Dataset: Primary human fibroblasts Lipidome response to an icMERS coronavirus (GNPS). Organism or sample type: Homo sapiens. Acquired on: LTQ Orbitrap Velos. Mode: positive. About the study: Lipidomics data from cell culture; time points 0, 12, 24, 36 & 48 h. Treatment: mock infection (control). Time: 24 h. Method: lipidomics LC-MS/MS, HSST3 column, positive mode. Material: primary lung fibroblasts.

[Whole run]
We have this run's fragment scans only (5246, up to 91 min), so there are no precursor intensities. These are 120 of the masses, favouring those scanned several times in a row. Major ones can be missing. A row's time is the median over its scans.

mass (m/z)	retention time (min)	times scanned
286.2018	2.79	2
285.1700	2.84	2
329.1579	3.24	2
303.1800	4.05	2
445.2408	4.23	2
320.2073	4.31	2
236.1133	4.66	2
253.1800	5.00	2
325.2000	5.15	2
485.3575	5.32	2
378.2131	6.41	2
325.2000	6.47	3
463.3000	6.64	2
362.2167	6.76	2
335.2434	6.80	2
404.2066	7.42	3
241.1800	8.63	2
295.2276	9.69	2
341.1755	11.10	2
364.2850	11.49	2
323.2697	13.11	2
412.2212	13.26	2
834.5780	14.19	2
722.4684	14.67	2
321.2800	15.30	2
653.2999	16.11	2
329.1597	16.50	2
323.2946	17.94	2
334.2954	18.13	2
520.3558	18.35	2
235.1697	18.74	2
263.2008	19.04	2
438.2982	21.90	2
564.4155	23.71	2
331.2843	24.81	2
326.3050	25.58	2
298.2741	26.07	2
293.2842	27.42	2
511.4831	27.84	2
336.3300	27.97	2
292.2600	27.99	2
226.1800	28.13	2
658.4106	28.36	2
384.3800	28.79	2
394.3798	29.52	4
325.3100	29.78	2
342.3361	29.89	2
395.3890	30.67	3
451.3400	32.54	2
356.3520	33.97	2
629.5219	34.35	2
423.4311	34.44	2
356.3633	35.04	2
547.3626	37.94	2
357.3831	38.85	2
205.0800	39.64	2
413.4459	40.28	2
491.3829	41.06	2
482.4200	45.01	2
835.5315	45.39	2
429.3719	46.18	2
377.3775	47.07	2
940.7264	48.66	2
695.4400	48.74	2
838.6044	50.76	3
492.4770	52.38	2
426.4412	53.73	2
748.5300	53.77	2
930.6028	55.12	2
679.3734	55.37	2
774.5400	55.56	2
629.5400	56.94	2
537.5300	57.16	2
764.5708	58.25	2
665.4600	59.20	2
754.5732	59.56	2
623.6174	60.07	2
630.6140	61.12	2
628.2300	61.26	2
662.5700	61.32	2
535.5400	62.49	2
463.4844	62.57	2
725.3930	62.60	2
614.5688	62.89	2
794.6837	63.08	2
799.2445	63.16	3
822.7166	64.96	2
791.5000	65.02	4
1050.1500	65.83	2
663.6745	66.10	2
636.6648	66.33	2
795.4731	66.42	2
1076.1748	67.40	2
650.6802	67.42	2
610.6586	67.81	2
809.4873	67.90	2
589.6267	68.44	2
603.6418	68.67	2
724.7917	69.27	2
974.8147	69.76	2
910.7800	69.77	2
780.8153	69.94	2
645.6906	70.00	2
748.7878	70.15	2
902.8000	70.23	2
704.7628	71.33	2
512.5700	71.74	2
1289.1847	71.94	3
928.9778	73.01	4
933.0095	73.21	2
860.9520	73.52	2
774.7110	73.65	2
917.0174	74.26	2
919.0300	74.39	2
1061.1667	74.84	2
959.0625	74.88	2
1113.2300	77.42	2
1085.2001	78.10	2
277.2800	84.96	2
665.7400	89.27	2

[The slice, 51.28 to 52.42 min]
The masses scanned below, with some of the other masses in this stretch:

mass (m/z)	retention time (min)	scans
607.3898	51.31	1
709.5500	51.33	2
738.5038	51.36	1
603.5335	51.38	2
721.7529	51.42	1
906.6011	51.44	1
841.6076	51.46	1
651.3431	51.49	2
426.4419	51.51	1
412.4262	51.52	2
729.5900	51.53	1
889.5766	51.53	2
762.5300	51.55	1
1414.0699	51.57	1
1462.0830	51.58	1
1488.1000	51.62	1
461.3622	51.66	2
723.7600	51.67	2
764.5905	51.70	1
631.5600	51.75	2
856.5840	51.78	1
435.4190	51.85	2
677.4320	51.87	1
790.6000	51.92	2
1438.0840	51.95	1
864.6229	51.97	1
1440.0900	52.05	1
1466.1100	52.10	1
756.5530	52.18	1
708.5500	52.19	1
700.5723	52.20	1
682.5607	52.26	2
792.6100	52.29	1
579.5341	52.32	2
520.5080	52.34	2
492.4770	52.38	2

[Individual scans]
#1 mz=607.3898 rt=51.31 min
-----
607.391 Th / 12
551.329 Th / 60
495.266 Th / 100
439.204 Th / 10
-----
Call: Ion C38H56O4P+, likely [M+H]+ of C38H55O4P; structure open. (p = 0.86).
Chance of each structure for C38H55O4P [M+H]+:
  CC(C)(C)c1ccc(OP(=O)(Oc2ccc(C(C)(C)C)cc2C(C)(C)C)Oc2ccc(C(C)(C)C)cc2C(C)(C)C)cc1 (in silico): 16%
  (2-tert-butylphenyl) bis(2,4-ditert-butylphenyl) phosphate, CC(C)(C)c1ccc(OP(=O)(Oc2ccccc2C(C)(C)C)Oc2ccc(C(C)(C)C)cc2C(C)(C)C)c(C(C)(C)C)c1: 4%
  something else: 80%
Fragment ions:
  439.204 C26H32O4P+
  495.266 C30H40O4P+
  551.329 C34H48O4P+ (loss of C4H8)
  607.391 C38H56O4P+ precursor

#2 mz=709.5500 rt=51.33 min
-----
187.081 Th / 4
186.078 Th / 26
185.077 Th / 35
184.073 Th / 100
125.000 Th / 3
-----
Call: Tentatively the lipid PC 29:0 (C37H74NO8P, [M+NH4]+). This scan alone may not settle the call. (p = 0.54).
Fragment ions:
  184.073 C5H15NO4P+
  186.078 C8H12NO4+

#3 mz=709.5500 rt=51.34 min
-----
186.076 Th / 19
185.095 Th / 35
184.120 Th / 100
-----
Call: Tentatively the lipid PC 29:0 (C37H74NO8P, [M+NH4]+). This scan alone may not settle the call. (p = 0.58).
Fragment ions:
  186.076 C8H12NO4+

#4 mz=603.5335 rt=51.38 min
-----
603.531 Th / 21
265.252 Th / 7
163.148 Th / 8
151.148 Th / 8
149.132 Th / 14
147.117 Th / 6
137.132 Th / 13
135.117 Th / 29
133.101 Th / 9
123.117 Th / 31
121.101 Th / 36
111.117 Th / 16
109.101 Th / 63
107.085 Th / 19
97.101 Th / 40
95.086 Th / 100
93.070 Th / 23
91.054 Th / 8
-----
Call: Ion C39H71O4+, likely [M+H-H2O]+ of C39H72O5; structure open. (p = 0.91).
Fragment ions:
  91.054 C7H7+
  93.070 C7H9+
  95.086 C7H11+
  97.101 C7H13+
  107.085 C8H11+
  109.101 C8H13+
  111.117 C8H15+
  121.101 C9H13+
  123.117 C9H15+
  133.101 C10H13+
  135.117 C10H15+
  137.132 C10H17+
  147.117 C11H15+
  149.132 C11H17+
  151.148 C11H19+
  163.148 C12H19+
  265.252 C18H33O+
  603.531 C39H71O4+ precursor

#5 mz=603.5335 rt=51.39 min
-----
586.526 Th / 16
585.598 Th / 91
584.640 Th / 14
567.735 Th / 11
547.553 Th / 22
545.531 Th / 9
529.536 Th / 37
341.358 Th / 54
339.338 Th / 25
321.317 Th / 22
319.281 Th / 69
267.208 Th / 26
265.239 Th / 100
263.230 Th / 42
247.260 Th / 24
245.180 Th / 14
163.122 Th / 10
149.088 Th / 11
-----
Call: Tentative composition C39H71O4+.

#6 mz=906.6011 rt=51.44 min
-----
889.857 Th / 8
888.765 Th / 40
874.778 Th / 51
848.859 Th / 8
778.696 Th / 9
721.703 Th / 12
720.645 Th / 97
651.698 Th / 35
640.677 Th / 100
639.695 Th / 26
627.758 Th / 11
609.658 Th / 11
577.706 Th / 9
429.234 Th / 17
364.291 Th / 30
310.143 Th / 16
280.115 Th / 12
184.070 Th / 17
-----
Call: Tentative composition C47H89NO13P+. This ion alone may not settle the call. (p = 0.82).
Fragment ions:
  609.658 C41H85O2+

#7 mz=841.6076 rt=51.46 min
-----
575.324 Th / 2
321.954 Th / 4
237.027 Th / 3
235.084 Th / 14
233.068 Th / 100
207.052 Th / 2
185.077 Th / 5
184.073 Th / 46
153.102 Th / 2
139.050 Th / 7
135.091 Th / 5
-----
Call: Ion C46H86N2O9P+, likely [M+NH4]+ of C46H82NO9P; structure open. (p = 0.71).
Fragment ions:
  135.091 C8H11N2+
  139.050 C6H7N2O2+
  184.073 C5H15NO4P+
  233.068 C8H14N2O4P+
  235.084 C8H16N2O4P+

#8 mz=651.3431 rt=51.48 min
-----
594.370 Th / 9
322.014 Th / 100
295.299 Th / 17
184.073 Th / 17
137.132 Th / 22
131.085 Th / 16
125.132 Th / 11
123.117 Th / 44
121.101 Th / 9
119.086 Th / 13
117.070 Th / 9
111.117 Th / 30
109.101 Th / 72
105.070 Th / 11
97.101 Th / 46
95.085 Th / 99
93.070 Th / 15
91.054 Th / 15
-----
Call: Small ions: 137.132 C10H17+, 131.085 C10H11+, 125.132 C9H17+, 123.117 C9H15+, 121.101 C9H13+, 119.086 C9H11+, 117.070 C9H9+, 111.117 C8H15+, 109.101 C8H13+, 105.070 C8H9+, 97.101 C7H13+, 95.085 C7H11+, 93.070 C7H9+, 91.054 C7H7+. No formula scored well. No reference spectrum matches.

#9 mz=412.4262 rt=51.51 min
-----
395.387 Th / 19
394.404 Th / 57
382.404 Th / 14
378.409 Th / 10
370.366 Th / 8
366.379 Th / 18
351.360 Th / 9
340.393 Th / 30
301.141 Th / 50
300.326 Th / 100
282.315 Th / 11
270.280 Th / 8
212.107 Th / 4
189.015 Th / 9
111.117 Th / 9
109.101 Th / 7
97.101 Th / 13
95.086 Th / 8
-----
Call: Small ions: 111.117 C8H15+, 109.101 C8H13+, 97.101 C7H13+, 95.086 C7H11+. No formula scored well. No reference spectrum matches.

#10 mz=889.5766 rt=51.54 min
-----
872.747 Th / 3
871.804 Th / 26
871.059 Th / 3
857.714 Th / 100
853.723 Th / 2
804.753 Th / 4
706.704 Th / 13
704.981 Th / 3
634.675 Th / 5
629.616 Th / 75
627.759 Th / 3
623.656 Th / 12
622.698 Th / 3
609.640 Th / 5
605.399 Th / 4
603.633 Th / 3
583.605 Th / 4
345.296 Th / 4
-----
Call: Tentative composition C47H86O13P+. This scan alone may not settle the call. Some main peaks are unassigned, so the spectrum may be mixed.

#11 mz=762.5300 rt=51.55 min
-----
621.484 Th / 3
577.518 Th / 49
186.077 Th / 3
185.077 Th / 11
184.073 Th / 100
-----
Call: phosphatidylserine; PS 34:1; C40H76NO10P; [M+H]+.
Fragment ions:
  577.518 C37H69O4+

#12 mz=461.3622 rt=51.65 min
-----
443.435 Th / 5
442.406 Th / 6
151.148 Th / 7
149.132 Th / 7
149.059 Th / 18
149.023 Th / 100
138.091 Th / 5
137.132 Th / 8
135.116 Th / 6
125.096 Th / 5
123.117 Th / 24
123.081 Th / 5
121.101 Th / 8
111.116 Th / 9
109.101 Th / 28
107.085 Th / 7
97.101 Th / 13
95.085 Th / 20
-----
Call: Ion C29H49O4+, likely [M+H]+ of C29H48O4; structure open. (p = 0.83).
Chance of each structure for C29H48O4 [M+H]+:
  1-O-decyl 2-O-undecyl benzene-1,2-dicarboxylate, CCCCCCCCCCCOC(=O)c1ccccc1C(=O)OCCCCCCCCCC: 19%
  2-henicosoxycarbonylbenzoic acid, CCCCCCCCCCCCCCCCCCCCCOC(=O)c1ccccc1C(=O)O: 7%
  1-O-decyl 2-O-(9-methyldecyl) benzene-1,2-dicarboxylate, CCCCCCCCCCOC(=O)c1ccccc1C(=O)OCCCCCCCCC(C)C: 3%
  something else: 71%
Fragment ions:
  95.085 C7H11+
  97.101 C7H13+
  107.085 C8H11+
  109.101 C8H13+
  111.116 C8H15+
  121.101 C9H13+
  123.081 C8H11O+
  123.117 C9H15+
  125.096 C8H13O+
  135.116 C10H15+
  137.132 C10H17+
  149.023 C8H5O3+
  149.059 C9H9O2+
  149.132 C11H17+
  151.148 C11H19+

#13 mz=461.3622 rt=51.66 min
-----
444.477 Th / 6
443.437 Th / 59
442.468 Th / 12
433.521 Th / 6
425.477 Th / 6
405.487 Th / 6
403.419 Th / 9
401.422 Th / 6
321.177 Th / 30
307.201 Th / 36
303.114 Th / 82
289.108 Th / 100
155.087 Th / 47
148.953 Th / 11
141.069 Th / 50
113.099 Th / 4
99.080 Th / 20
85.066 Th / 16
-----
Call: Composition C29H49O4+; not identified further. This scan alone may not settle the call. Some main peaks are unassigned, so the spectrum may be mixed.

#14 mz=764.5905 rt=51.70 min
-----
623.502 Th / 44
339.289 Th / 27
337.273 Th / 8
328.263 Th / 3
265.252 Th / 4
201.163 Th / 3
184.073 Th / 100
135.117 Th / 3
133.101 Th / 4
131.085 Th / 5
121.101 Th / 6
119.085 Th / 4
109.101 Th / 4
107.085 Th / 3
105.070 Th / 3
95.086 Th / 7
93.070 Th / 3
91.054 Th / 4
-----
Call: Small ions: 121.101 C9H13+, 95.086 C7H11+. No formula scored well. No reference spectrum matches.

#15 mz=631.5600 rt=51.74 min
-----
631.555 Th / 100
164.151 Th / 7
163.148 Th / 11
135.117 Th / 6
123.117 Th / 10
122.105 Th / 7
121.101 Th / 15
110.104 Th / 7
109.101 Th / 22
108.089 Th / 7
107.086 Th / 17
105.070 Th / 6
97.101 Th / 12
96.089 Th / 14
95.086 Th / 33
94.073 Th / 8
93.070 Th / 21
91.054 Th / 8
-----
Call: Candidate ion formulas, none certain: C36H75N2O6+ 0.77. Assuming C36H75N2O6+: assigned ions: 163.148 C12H19+, 135.117 C10H15+, 123.117 C9H15+, 121.101 C9H13+, 109.101 C8H13+, 107.086 C8H11+, 105.070 C8H9+, 97.101 C7H13+, 95.086 C7H11+, 93.070 C7H9+, 91.054 C7H7+. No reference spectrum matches.

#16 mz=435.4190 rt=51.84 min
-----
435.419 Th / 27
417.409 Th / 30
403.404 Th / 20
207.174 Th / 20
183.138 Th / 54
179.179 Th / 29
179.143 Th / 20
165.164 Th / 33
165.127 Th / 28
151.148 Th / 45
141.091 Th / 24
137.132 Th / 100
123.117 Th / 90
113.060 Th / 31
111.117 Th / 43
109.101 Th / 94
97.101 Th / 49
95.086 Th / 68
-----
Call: Ion C29H55O2+, likely [M+H]+ of C29H54O2; structure open. (p = 0.80).
Fragment ions:
  95.086 C7H11+
  97.101 C7H13+
  109.101 C8H13+
  111.117 C8H15+
  113.060 C6H9O2+
  123.117 C9H15+
  137.132 C10H17+
  141.091 C8H13O2+
  151.148 C11H19+
  165.127 C11H17O+
  165.164 C12H21+
  179.143 C12H19O+
  179.179 C13H23+
  183.138 C11H19O2+
  207.174 C14H23O+
  417.409 C29H53O+ (loss of H2O)
  435.419 C29H55O2+ precursor

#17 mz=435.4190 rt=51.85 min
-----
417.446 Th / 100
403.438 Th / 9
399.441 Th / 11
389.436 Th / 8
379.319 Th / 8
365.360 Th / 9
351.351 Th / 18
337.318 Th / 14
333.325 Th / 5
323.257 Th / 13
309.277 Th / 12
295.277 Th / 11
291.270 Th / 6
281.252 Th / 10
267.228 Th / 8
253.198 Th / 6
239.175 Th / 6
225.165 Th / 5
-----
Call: Composition C29H55O2+; not identified further. This scan alone may not settle the call. Some main peaks are unassigned, so the spectrum may be mixed.

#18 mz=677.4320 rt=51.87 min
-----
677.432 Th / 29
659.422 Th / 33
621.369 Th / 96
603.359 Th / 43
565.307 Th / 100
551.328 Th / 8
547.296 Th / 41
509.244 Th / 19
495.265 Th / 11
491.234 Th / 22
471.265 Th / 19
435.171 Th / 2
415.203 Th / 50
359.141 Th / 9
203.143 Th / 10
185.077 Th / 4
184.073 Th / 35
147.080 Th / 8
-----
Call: Neutral losses: H2O to 659.422, C4H8 to 621.369. No formula scored well. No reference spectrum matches.

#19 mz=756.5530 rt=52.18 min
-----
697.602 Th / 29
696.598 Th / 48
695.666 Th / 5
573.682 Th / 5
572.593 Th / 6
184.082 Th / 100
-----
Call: Tentative composition C42H79NO8P+.

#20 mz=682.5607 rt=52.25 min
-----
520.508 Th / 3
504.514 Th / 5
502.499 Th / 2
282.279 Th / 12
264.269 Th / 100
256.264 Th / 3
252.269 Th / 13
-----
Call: Tentatively the lipid HexCer 34:1;O2 (C40H77NO8, [M+H-H2O]+). (p = 0.50).
Fragment ions:
  252.269 C17H34N+
  264.269 C18H34N+
  282.279 C18H36NO+
  504.514 C34H66NO+

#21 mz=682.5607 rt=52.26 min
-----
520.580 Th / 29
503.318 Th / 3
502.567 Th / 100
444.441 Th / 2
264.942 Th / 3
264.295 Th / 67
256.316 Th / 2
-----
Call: Composition C40H76NO7+; not identified further. This scan alone may not settle the call.

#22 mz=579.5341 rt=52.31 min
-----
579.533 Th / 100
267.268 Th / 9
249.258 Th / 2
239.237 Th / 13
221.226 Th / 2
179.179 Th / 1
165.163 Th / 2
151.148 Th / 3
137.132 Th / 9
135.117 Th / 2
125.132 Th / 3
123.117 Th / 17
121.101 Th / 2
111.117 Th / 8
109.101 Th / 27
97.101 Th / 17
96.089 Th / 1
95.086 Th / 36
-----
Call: Tentative composition C37H71O4+.
Fragment ions:
  95.086 C7H11+
  97.101 C7H13+
  109.101 C8H13+
  111.117 C8H15+
  121.101 C9H13+
  123.117 C9H15+
  125.132 C9H17+
  135.117 C10H15+
  137.132 C10H17+
  151.148 C11H19+
  165.163 C12H21+
  221.226 C16H29+
  239.237 C16H31O+
  249.258 C18H33+
  267.268 C18H35O+
  579.533 C37H71O4+ precursor

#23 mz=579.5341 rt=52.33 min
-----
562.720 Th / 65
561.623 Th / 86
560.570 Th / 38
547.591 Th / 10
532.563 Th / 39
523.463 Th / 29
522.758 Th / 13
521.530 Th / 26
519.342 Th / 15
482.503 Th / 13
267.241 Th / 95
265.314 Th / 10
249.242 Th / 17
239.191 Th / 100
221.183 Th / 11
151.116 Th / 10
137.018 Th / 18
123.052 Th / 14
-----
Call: Composition C37H71O4+; not identified further. This scan alone may not settle the call.

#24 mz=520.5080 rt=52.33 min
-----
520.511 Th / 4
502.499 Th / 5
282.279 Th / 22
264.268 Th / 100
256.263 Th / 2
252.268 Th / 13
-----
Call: Cer 18:1;O2/16:0, C34H67NO3, [M+H-H2O]+; ceramide by its class-specific fragments.
Fragment ions:
  252.268 C17H34N+
  264.268 C18H34N+
  282.279 C18H36NO+
  502.499 C34H64NO+ (loss of H2O)
  520.511 C34H66NO2+ precursor

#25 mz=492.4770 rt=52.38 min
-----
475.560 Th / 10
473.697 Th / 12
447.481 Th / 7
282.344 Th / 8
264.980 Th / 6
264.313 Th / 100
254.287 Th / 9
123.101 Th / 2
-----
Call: Composition C32H62NO2+; not identified further. This scan alone may not settle the call. Some main peaks are unassigned, so the spectrum may be mixed.

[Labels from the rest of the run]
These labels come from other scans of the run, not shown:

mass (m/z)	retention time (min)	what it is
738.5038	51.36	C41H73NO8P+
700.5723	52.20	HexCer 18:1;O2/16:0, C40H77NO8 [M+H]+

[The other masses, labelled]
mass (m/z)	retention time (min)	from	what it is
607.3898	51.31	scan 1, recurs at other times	probably C38H55O4P [M+H]+ (perhaps background, or a peak's tail)
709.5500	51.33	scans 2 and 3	tentatively PC 29:0, C37H74NO8P [M+NH4]+
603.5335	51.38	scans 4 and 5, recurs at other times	probably C39H72O5 [M+H-H2O]+ (perhaps background, or a peak's tail)
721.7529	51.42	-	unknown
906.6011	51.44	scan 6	tentatively C47H89NO13P+
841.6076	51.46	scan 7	probably C46H82NO9P [M+NH4]+
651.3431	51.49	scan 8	unknown
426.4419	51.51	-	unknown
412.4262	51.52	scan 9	unknown
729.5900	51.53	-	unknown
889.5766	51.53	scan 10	tentatively C47H86O13P+ (the spectrum may be mixed)
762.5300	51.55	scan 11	PS 34:1, C40H76NO10P [M+H]+
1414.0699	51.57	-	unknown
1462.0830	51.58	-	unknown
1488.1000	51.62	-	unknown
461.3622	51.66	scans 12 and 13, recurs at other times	probably C29H48O4 [M+H]+ (perhaps background, or a peak's tail)
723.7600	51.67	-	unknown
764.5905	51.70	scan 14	unknown
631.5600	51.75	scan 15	unknown
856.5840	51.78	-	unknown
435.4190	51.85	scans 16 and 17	probably C29H54O2 [M+H]+
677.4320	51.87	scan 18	unknown
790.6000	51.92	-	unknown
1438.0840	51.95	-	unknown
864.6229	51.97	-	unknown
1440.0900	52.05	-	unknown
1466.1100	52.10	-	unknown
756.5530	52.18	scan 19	tentatively C42H79NO8P+
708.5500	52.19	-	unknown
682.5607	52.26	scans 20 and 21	tentatively HexCer 34:1;O2, C40H77NO8 [M+H-H2O]+
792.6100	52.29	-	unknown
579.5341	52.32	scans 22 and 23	tentatively C37H71O4+
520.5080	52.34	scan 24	Cer 18:1;O2/16:0, C34H67NO3 [M+H-H2O]+
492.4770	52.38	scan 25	probably C32H62NO2+ (the spectrum may be mixed)